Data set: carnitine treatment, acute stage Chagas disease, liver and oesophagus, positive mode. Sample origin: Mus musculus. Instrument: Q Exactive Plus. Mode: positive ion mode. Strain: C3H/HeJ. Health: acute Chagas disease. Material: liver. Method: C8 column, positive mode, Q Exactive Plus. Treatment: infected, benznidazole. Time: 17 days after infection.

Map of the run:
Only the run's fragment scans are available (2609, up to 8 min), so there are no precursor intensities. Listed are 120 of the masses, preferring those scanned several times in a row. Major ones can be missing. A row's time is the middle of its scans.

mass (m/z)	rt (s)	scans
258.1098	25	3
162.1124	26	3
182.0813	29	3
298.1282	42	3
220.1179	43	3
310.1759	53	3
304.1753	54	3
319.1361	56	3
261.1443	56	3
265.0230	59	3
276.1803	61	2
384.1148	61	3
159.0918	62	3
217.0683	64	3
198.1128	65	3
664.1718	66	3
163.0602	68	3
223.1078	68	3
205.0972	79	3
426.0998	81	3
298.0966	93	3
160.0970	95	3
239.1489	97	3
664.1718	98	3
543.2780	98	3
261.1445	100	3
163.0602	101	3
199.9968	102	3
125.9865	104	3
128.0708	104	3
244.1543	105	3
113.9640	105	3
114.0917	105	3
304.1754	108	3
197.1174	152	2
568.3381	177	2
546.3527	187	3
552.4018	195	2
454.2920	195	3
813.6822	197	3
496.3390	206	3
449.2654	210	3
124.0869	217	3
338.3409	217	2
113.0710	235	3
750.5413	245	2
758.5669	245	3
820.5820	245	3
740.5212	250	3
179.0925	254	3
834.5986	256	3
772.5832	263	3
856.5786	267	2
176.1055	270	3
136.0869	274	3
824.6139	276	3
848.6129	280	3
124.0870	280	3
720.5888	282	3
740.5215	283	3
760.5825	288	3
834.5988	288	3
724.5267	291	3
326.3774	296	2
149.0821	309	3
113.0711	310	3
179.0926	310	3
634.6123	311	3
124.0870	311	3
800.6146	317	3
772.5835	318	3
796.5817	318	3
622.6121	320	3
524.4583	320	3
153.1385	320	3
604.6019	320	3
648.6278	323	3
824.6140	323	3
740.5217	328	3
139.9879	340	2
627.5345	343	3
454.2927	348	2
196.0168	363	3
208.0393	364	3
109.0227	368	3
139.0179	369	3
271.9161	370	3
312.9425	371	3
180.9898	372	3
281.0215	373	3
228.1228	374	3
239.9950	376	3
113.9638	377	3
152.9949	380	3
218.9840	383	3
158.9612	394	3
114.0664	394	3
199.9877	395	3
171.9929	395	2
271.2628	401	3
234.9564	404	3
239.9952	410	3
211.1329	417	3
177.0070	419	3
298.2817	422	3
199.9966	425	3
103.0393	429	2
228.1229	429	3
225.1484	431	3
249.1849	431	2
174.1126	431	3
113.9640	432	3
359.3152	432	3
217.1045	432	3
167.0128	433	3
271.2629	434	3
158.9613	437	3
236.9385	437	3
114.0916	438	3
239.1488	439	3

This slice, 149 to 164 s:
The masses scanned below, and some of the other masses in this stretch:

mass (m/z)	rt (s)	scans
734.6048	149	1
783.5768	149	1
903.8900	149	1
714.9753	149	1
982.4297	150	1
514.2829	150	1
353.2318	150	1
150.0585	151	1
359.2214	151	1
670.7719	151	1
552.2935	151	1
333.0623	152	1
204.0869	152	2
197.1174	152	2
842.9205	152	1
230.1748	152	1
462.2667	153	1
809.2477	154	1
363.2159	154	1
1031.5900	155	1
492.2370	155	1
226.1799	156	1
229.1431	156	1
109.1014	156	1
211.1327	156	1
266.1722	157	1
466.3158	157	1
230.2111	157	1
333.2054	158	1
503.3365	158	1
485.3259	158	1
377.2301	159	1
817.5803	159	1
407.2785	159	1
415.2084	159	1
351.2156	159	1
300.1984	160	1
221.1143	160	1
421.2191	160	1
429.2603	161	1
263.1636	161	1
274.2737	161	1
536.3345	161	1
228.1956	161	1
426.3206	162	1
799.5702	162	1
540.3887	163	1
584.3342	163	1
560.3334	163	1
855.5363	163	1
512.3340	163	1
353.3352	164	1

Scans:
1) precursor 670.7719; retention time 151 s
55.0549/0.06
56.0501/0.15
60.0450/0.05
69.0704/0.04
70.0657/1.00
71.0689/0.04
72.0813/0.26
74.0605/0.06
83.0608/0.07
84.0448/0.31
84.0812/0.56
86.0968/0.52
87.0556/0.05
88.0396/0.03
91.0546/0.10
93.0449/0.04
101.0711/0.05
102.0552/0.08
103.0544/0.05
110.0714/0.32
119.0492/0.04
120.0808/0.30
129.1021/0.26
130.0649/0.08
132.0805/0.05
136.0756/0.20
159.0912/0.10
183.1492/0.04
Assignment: By mass alone: 159.0912 C10H11N2+, 130.0649 C9H8N+, 120.0808 C8H10N+, 110.0714 C5H8N3+, 102.0552 C4H8NO2+, 91.0546 C7H7+, 86.0968 C5H12N+, 84.0812 C5H10N+, 84.0448 C4H6NO+, 83.0608 C4H7N2+, 74.0605 C3H8NO+, 72.0813 C4H10N+, 70.0657 C4H8N+, 60.0450 C2H6NO+, 56.0501 C3H6N+, 55.0549 C4H7+.

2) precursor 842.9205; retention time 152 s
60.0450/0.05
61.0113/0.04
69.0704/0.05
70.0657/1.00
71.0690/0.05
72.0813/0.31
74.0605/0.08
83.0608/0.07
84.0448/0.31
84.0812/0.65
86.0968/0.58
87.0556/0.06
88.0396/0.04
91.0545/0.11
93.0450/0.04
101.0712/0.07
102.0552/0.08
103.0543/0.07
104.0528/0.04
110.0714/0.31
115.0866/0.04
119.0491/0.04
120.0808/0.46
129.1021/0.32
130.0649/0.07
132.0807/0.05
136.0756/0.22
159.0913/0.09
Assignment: By mass alone: 159.0913 C10H11N2+, 130.0649 C9H8N+, 120.0808 C8H10N+, 110.0714 C5H8N3+, 103.0543 C8H7+, 102.0552 C4H8NO2+, 101.0712 C4H9N2O+, 91.0545 C7H7+, 87.0556 C3H7N2O+, 86.0968 C5H12N+, 84.0812 C5H10N+, 84.0448 C4H6NO+, 83.0608 C4H7N2+, 74.0605 C3H8NO+, 72.0813 C4H10N+, 70.0657 C4H8N+, 60.0450 C2H6NO+.

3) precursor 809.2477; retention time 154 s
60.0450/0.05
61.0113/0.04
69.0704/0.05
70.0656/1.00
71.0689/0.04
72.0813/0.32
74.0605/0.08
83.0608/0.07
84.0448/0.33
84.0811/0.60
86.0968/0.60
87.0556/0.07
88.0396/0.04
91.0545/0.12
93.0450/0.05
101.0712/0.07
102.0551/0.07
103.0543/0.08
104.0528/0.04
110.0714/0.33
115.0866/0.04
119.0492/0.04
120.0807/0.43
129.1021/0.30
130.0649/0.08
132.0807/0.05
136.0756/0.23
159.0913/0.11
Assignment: By mass alone: 159.0913 C10H11N2+, 132.0807 C9H10N+, 130.0649 C9H8N+, 120.0807 C8H10N+, 110.0714 C5H8N3+, 103.0543 C8H7+, 102.0551 C4H8NO2+, 101.0712 C4H9N2O+, 91.0545 C7H7+, 87.0556 C3H7N2O+, 86.0968 C5H12N+, 84.0811 C5H10N+, 84.0448 C4H6NO+, 83.0608 C4H7N2+, 74.0605 C3H8NO+, 72.0813 C4H10N+, 70.0656 C4H8N+, 60.0450 C2H6NO+.

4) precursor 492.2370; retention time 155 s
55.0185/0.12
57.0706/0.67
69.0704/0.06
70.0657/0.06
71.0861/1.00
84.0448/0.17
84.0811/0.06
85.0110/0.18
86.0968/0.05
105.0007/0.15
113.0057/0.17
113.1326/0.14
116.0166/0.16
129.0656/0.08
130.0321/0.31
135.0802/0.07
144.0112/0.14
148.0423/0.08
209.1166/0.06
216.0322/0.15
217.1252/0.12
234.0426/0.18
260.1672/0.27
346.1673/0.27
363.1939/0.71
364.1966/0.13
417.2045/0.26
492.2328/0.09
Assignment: Ion C21H38N3O8S+, likely [M+H]+ of C21H37N3O8S; structure open. (p = 0.96).
Annotated peaks: 55.0185 C3H3O+; 57.0706 C4H9+; 69.0704 C5H9+; 70.0657 C4H8N+; 71.0861 C5H11+; 84.0448 C4H6NO+; 84.0811 C5H10N+; 85.0110 C4H5S+; 86.0968 C5H12N+; 105.0007 C3H5O2S+; 113.0057 C5H5OS+; 113.1326 C8H17+; 116.0166 C4H6NOS+; 129.0656 C5H9N2O2+; 130.0321 C5H8NOS+; 135.0802 C9H11O+; 144.0112 C5H6NO2S+; 148.0423 C5H10NO2S+; 217.1252 C11H21O2S+; 260.1672 C13H26NO2S+; 363.1939 C16H31N2O5S+ (loss of C5H7NO3); 417.2045 C19H33N2O6S+ (loss of C2H5NO2); 492.2328 precursor
Structure candidates for C21H37N3O8S [M+H]+, most likely first: CCCCC(CC)COC(=O)CCSCC(NC(=O)CCC(N)C(=O)O)C(=O)NCC(=O)O (in silico), p=0.13; CCCCCCCCOC(=O)CCSCC(NC(=O)CCC(N)C(=O)O)C(=O)NCC(=O)O (in silico), p=0.04; something else, p=0.83

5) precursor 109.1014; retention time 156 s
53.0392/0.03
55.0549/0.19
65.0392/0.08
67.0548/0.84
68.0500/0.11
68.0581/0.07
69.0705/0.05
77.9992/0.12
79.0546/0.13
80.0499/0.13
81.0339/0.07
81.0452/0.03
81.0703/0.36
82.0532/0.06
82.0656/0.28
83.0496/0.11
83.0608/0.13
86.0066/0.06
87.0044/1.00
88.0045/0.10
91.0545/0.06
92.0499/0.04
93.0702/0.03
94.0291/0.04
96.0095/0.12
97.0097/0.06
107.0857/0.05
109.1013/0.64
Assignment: Composition C8H13+; not identified further.

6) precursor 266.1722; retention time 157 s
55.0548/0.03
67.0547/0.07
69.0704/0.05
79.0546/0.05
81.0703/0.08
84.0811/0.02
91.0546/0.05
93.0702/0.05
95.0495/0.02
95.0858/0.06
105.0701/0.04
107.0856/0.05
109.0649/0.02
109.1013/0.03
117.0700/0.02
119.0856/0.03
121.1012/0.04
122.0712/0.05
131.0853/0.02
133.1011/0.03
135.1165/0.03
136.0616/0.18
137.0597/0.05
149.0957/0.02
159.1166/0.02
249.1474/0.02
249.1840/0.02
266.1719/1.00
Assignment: Composition C13H25NNaO3+; not identified further. Another ion of the same compound would help confirm this. (p = 0.96).
Annotated peaks: 55.0548 C4H7+; 67.0547 C5H7+ (loss of C8H18NNaO3); 69.0704 C5H9+ (loss of C8H16NNaO3); 79.0546 C6H7+; 81.0703 C6H9+ (loss of C7H16NNaO3); 84.0811 C5H10N+ (loss of C8H15NaO3); 91.0546 C7H7+; 93.0702 C7H9+; 95.0495 C6H7O+; 95.0858 C7H11+ (loss of C6H14NNaO3); 105.0701 C8H9+; 107.0856 C8H11+; 109.0649 C7H9O+; 109.1013 C8H13+ (loss of C5H12NNaO3); 117.0700 C9H9+; 119.0856 C9H11+; 121.1012 C9H13+; 131.0853 C10H11+; 133.1011 C10H13+; 135.1165 C10H15+; 137.0597 C8H9O2+; 149.0957 C10H13O+; 159.1166 C12H15+; 249.1474 C13H22NaO3+ (loss of NH3); 266.1719 precursor

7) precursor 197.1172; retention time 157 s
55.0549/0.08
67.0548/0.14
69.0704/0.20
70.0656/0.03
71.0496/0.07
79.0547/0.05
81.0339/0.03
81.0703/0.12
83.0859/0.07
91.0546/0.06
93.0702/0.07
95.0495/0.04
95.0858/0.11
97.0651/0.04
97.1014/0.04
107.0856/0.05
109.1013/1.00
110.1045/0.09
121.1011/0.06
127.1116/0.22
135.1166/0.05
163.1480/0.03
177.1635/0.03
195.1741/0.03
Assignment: Composition C11H17O3+; not identified further. This scan alone may not settle the call. (p = 0.92).
Annotated peaks: 55.0549 C4H7+ (loss of C7H10O3); 67.0548 C5H7+ (loss of C6H10O3); 69.0704 C5H9+ (loss of C6H8O3); 71.0496 C4H7O+ (loss of C7H10O2); 79.0547 C6H7+ (loss of C5H10O3); 81.0703 C6H9+ (loss of C5H8O3); 83.0859 C6H11+ (loss of C5H6O3); 91.0546 C7H7+ (loss of C4H10O3); 93.0702 C7H9+ (loss of C4H8O3); 95.0858 C7H11+ (loss of C4H6O3); 97.1014 C7H13+ (loss of C4H4O3); 107.0856 C8H11+ (loss of C3H6O3); 109.1013 C8H13+ (loss of C3H4O3); 121.1011 C9H13+ (loss of C2H4O3); 127.1116 C8H15O+ (loss of C3H2O2); 135.1166 C10H15+ (loss of CH2O3)

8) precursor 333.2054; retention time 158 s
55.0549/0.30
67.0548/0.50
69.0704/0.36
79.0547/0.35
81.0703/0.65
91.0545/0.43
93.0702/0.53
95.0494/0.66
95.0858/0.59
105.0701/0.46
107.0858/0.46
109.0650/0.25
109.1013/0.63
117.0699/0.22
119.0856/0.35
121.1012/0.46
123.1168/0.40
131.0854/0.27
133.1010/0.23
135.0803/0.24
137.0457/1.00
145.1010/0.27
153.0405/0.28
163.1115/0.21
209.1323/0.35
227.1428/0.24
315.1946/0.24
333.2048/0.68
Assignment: Ion C20H29O4+, likely [M+H]+ of C20H28O4; structure open. (p = 0.82).
Annotated peaks: 55.0549 C4H7+; 67.0548 C5H7+; 69.0704 C5H9+; 79.0547 C6H7+; 81.0703 C6H9+; 91.0545 C7H7+; 93.0702 C7H9+; 95.0494 C6H7O+; 95.0858 C7H11+; 105.0701 C8H9+; 107.0858 C8H11+; 109.0650 C7H9O+; 109.1013 C8H13+; 117.0699 C9H9+; 119.0856 C9H11+; 121.1012 C9H13+; 123.1168 C9H15+; 131.0854 C10H11+; 133.1010 C10H13+; 135.0803 C9H11O+ (loss of C11H18O3); 145.1010 C11H13+ (loss of C9H16O4); 163.1115 C11H15O+ (loss of C9H14O3); 227.1428 C16H19O+ (loss of C4H10O3); 315.1946 C20H27O3+ (loss of H2O); 333.2048 precursor

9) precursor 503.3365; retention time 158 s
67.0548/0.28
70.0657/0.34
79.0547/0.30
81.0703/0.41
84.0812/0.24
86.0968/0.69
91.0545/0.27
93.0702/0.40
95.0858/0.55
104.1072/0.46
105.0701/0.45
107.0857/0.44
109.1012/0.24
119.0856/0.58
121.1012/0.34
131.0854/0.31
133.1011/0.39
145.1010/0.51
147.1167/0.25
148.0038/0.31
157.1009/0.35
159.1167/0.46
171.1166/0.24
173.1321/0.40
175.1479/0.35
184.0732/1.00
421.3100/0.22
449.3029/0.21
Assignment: By mass alone: 173.1321 C13H17+, 171.1166 C13H15+, 159.1167 C12H15+, 157.1009 C12H13+, 147.1167 C11H15+, 145.1010 C11H13+, 133.1011 C10H13+, 131.0854 C10H11+, 121.1012 C9H13+, 119.0856 C9H11+, 109.1012 C8H13+, 107.0857 C8H11+, 105.0701 C8H9+, 104.1072 C5H14NO+, 95.0858 C7H11+, 93.0702 C7H9+, 91.0545 C7H7+, 86.0968 C5H12N+, 84.0812 C5H10N+, 81.0703 C6H9+, 79.0547 C6H7+, 70.0657 C4H8N+, 67.0548 C5H7+.

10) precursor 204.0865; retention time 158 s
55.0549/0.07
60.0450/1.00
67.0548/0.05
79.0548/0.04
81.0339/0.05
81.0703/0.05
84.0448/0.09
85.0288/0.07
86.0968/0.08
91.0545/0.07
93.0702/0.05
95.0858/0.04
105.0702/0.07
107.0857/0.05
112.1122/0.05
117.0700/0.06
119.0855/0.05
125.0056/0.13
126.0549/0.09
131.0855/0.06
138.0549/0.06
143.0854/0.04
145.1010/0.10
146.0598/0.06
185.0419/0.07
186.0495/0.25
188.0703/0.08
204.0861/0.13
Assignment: Composition C8H14NO5+; not identified further. This scan alone may not settle the call. (p = 0.97).
Annotated peaks: 55.0549 C4H7+ (loss of C4H7NO5); 60.0450 C2H6NO+ (loss of C6H8O4); 67.0548 C5H7+ (loss of C3H7NO5); 79.0548 C6H7+ (loss of C2H7NO5); 81.0339 C5H5O+ (loss of C3H9NO4); 81.0703 C6H9+ (loss of C2H5NO5); 84.0448 C4H6NO+ (loss of C4H8O4); 85.0288 C4H5O2+ (loss of C4H9NO3); 86.0968 C5H12N+ (loss of C3H2O5); 91.0545 C7H7+; 93.0702 C7H9+ (loss of CH5NO5); 126.0549 C6H8NO2+ (loss of C2H6O3); 138.0549 C7H8NO2+; 204.0861 precursor
Structure candidates for C8H15NO6 [M+H-H2O]+, most likely first: N-Acetyl-glucopyranosylamine, CC(=O)NC1OC(CO)C(O)C(O)C1O, p=0.09; N-acetylglucosamine, CC(=O)NC1C(O)OC(CO)C(O)C1O, p=0.03; something else, p=0.88

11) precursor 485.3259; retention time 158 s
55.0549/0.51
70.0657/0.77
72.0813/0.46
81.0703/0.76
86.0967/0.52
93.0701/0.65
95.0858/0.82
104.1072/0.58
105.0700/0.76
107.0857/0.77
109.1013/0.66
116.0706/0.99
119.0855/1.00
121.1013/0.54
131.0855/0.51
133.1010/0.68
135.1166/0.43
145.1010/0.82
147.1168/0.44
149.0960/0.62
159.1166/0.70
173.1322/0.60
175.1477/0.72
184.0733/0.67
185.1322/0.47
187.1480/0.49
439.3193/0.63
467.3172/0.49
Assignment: Precursor loses H2O to 467.3172. By mass alone: 173.1322 C13H17+, 159.1166 C12H15+, 147.1168 C11H15+, 145.1010 C11H13+, 135.1166 C10H15+, 133.1010 C10H13+, 131.0855 C10H11+, 121.1013 C9H13+, 119.0855 C9H11+, 116.0706 C5H10NO2+, 109.1013 C8H13+, 107.0857 C8H11+, 105.0700 C8H9+, 104.1072 C5H14NO+, 95.0858 C7H11+, 93.0701 C7H9+, 86.0967 C5H12N+, 81.0703 C6H9+, 72.0813 C4H10N+, 70.0657 C4H8N+, 55.0549 C4H7+.

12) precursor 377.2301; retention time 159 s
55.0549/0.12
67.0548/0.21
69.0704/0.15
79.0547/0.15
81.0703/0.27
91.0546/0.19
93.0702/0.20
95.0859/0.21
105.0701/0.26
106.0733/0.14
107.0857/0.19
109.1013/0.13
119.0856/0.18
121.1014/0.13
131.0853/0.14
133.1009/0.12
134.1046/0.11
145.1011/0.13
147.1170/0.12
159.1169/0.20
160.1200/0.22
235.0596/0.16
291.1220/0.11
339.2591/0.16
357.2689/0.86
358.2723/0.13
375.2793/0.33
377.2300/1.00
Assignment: Ion C20H34NaO5+, likely [M+Na]+ of C20H34O5; structure open. (p = 0.91).
Annotated peaks: 55.0549 C4H7+; 67.0548 C5H7+; 69.0704 C5H9+; 79.0547 C6H7+; 81.0703 C6H9+; 91.0546 C7H7+; 93.0702 C7H9+; 95.0859 C7H11+; 105.0701 C8H9+; 107.0857 C8H11+; 109.1013 C8H13+; 119.0856 C9H11+; 121.1014 C9H13+; 131.0853 C10H11+; 133.1009 C10H13+; 145.1011 C11H13+; 147.1170 C11H15+; 159.1169 C12H15+; 291.1220 C14H20NaO5+ (loss of C6H14); 377.2300 precursor

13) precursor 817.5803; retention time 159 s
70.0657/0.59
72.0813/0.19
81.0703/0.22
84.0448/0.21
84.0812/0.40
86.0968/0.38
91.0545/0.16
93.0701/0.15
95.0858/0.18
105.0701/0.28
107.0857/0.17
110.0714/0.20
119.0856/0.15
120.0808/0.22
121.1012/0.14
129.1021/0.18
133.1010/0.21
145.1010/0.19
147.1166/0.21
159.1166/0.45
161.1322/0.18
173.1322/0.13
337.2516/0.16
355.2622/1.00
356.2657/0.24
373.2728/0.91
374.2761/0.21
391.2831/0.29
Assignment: By mass alone: 173.1322 C13H17+, 161.1322 C12H17+, 159.1166 C12H15+, 147.1166 C11H15+, 145.1010 C11H13+, 133.1010 C10H13+, 121.1012 C9H13+, 120.0808 C8H10N+, 119.0856 C9H11+, 110.0714 C5H8N3+, 107.0857 C8H11+, 105.0701 C8H9+, 95.0858 C7H11+, 93.0701 C7H9+, 91.0545 C7H7+, 86.0968 C5H12N+, 84.0812 C5H10N+, 84.0448 C4H6NO+, 81.0703 C6H9+, 72.0813 C4H10N+, 70.0657 C4H8N+.

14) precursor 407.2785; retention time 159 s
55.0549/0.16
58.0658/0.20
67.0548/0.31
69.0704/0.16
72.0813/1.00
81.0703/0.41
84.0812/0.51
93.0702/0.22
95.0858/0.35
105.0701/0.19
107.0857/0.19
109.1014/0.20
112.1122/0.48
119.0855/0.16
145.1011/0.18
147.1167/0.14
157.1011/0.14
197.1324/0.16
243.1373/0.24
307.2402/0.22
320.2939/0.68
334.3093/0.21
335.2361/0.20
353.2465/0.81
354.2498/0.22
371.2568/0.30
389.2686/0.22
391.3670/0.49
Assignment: Precursor loses H2O to 389.2686, 3 H2O to 353.2465. By mass alone: 157.1011 C12H13+, 147.1167 C11H15+, 145.1011 C11H13+, 119.0855 C9H11+, 112.1122 C7H14N+, 109.1014 C8H13+, 107.0857 C8H11+, 105.0701 C8H9+, 95.0858 C7H11+, 93.0702 C7H9+, 84.0812 C5H10N+, 81.0703 C6H9+, 72.0813 C4H10N+, 69.0704 C5H9+, 67.0548 C5H7+, 58.0658 C3H8N+, 55.0549 C4H7+.

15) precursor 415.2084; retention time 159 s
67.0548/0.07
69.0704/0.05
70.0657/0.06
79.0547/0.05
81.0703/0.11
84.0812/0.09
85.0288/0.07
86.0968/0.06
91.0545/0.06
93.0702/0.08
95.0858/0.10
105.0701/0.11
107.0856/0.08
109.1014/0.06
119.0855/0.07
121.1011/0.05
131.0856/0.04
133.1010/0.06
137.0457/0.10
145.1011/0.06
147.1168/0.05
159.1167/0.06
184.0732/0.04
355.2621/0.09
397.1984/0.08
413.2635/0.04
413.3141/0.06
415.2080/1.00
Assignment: Precursor loses H2O to 397.1984. By mass alone: 159.1167 C12H15+, 147.1168 C11H15+, 145.1011 C11H13+, 133.1010 C10H13+, 131.0856 C10H11+, 121.1011 C9H13+, 119.0855 C9H11+, 109.1014 C8H13+, 107.0856 C8H11+, 105.0701 C8H9+, 95.0858 C7H11+, 93.0702 C7H9+, 91.0545 C7H7+, 86.0968 C5H12N+, 85.0288 C4H5O2+, 84.0812 C5H10N+, 81.0703 C6H9+, 79.0547 C6H7+, 70.0657 C4H8N+, 69.0704 C5H9+, 67.0548 C5H7+.

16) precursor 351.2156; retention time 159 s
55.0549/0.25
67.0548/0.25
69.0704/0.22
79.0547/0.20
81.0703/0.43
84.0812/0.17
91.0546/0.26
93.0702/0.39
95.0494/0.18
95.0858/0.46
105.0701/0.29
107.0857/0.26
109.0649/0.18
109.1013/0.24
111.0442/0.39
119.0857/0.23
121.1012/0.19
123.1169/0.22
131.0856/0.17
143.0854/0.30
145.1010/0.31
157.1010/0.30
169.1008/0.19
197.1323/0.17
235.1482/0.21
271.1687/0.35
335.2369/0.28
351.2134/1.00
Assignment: By mass alone: 169.1008 C13H13+, 157.1010 C12H13+, 145.1010 C11H13+, 143.0854 C11H11+, 131.0856 C10H11+, 123.1169 C9H15+, 121.1012 C9H13+, 119.0857 C9H11+, 109.1013 C8H13+, 107.0857 C8H11+, 105.0701 C8H9+, 95.0858 C7H11+, 95.0494 C6H7O+, 93.0702 C7H9+, 91.0546 C7H7+, 84.0812 C5H10N+, 81.0703 C6H9+, 79.0547 C6H7+, 69.0704 C5H9+, 67.0548 C5H7+, 55.0549 C4H7+.

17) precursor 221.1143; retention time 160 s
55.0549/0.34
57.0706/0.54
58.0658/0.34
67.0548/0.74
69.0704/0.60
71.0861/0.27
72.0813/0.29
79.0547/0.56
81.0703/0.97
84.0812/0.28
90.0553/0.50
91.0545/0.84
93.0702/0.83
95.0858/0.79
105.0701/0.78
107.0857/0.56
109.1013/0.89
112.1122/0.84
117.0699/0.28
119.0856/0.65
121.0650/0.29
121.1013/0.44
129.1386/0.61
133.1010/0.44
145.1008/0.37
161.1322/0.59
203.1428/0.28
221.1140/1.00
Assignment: By mass alone: 129.1386 C7H17N2+, 121.1013 C9H13+, 109.1013 C8H13+, 107.0857 C8H11+, 95.0858 C7H11+, 93.0702 C7H9+, 90.0553 C3H8NO2+, 84.0812 C5H10N+, 81.0703 C6H9+, 79.0547 C6H7+, 72.0813 C4H10N+, 71.0861 C5H11+, 69.0704 C5H9+, 67.0548 C5H7+, 58.0658 C3H8N+, 57.0706 C4H9+, 55.0549 C4H7+. Ranked ion formulas (unconfirmed): C9H21N2S2+ 0.09.

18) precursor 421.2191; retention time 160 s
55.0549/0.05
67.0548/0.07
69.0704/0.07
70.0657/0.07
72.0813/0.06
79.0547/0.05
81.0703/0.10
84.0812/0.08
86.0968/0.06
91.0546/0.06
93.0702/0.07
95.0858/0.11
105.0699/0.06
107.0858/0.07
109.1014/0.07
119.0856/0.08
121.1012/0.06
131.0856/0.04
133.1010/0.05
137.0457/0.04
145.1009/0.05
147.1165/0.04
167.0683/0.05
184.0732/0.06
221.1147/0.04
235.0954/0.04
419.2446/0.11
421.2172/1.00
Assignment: By mass alone: 147.1165 C11H15+, 145.1009 C11H13+, 133.1010 C10H13+, 131.0856 C10H11+, 121.1012 C9H13+, 119.0856 C9H11+, 109.1014 C8H13+, 107.0858 C8H11+, 105.0699 C8H9+, 95.0858 C7H11+, 93.0702 C7H9+, 91.0546 C7H7+, 86.0968 C5H12N+, 84.0812 C5H10N+, 81.0703 C6H9+, 79.0547 C6H7+, 72.0813 C4H10N+, 70.0657 C4H8N+, 69.0704 C5H9+, 67.0548 C5H7+, 55.0549 C4H7+.

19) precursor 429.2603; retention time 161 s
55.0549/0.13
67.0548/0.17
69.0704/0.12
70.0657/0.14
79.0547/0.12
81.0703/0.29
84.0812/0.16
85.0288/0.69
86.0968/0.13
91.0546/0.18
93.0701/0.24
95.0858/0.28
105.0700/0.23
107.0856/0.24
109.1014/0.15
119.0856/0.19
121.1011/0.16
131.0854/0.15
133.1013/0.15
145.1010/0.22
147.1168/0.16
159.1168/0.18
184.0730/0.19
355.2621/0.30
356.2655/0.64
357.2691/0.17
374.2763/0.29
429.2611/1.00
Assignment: Precursor loses C2H2O3 to 355.2621. By mass alone: 159.1168 C12H15+, 147.1168 C11H15+, 145.1010 C11H13+, 133.1013 C10H13+, 131.0854 C10H11+, 121.1011 C9H13+, 119.0856 C9H11+, 109.1014 C8H13+, 107.0856 C8H11+, 105.0700 C8H9+, 95.0858 C7H11+, 93.0701 C7H9+, 91.0546 C7H7+, 86.0968 C5H12N+, 85.0288 C4H5O2+, 84.0812 C5H10N+, 81.0703 C6H9+, 79.0547 C6H7+, 70.0657 C4H8N+, 69.0704 C5H9+, 67.0548 C5H7+, 55.0549 C4H7+.

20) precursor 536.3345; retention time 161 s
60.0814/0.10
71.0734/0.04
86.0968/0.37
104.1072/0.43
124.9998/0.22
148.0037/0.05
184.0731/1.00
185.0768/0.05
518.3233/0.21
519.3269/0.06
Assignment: Ion C26H51NO8P+, likely [M+H]+ of C26H50NO8P; structure open. (p = 0.98).
Annotated peaks: 60.0814 C3H10N+; 86.0968 C5H12N+; 104.1072 C5H14NO+; 124.9998 C2H6O4P+; 184.0731 C5H15NO4P+; 518.3233 C26H49NO7P+ (loss of H2O)

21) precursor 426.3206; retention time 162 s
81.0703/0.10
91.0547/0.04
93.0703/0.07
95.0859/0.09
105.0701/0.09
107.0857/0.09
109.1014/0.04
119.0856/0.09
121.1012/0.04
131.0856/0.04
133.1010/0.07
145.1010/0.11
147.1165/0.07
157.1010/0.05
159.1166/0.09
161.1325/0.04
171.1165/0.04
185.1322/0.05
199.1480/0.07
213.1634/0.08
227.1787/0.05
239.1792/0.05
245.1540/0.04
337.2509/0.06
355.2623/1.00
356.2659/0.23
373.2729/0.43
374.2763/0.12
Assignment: C24H40O5, seen as [M+NH4]+. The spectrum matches cholic acid, C1C(O)C2C(CC(O)C3(C)C(C(C)CCC(=O)O)CCC23)C2(C)CCC(O)CC12 (MSI level 2).
Annotated peaks: 81.0703 C6H9+; 93.0703 C7H9+; 95.0859 C7H11+; 105.0701 C8H9+; 107.0857 C8H11+; 119.0856 C9H11+; 121.1012 C9H13+; 131.0856 C10H11+; 133.1010 C10H13+; 145.1010 C11H13+; 147.1165 C11H15+; 157.1010 C12H13+; 159.1166 C12H15+; 161.1325 C12H17+; 171.1165 C13H15+; 185.1322 C14H17+; 199.1480 C15H19+; 213.1634 C16H21+; 227.1787 C17H23+; 355.2623 C24H35O2+; 373.2729 C24H37O3+ (loss of 2 H2O + NH3)

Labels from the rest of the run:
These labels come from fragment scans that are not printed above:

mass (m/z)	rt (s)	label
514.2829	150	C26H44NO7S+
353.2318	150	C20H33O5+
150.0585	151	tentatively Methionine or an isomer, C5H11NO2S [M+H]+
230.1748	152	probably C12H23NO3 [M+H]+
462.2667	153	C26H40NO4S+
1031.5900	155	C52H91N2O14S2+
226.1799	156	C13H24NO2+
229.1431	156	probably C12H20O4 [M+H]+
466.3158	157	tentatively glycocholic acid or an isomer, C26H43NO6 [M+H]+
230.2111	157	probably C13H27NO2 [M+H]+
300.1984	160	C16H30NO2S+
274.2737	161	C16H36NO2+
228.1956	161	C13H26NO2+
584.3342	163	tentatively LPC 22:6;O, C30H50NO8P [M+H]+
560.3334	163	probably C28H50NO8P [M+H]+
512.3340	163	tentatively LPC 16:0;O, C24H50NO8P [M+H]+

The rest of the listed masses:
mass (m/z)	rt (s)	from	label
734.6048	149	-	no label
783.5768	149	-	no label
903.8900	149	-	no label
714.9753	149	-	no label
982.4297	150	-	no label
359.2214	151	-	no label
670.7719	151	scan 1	no label
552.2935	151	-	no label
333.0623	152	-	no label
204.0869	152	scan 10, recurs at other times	probably C8H14NO5+ (perhaps background, or a peak's tail)
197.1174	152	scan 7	probably C11H17O3+
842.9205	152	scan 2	no label
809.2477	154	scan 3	no label
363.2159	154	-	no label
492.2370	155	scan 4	probably C21H37N3O8S [M+H]+
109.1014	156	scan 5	probably C8H13+
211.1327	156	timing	probably [M+H-H2O]+ of the molecule that gives 229.1431 (C12H20O4)
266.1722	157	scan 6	probably C13H25NNaO3+
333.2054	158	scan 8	probably C20H28O4 [M+H]+
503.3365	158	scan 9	no label
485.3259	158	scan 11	no label
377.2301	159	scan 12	probably C20H34O5 [M+Na]+
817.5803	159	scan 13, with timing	probably [2M+H]+ of the molecule that gives 426.3206 (putatively cholic acid)
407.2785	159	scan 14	no label
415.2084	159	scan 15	no label
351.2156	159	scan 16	no label
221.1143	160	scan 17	no label
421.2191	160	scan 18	no label
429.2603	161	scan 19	no label
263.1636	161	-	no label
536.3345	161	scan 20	probably C26H50NO8P [M+H]+
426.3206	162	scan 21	putatively cholic acid, C24H40O5 [M+NH4]+
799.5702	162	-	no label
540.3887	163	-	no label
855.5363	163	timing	probably [2M+K]+ of the molecule that gives 426.3206 (putatively cholic acid)
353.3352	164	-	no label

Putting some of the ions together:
- At 156 s, 2 masses probably come from one molecule, C12H20O4: 229.1431 [M+H]+ and 211.1327 [M+H-H2O]+.
- At 162 s, 3 masses probably come from one molecule, putatively cholic acid (C24H40O5): 426.3206 [M+NH4]+, 817.5803 [2M+H]+ and 855.5363 [2M+K]+.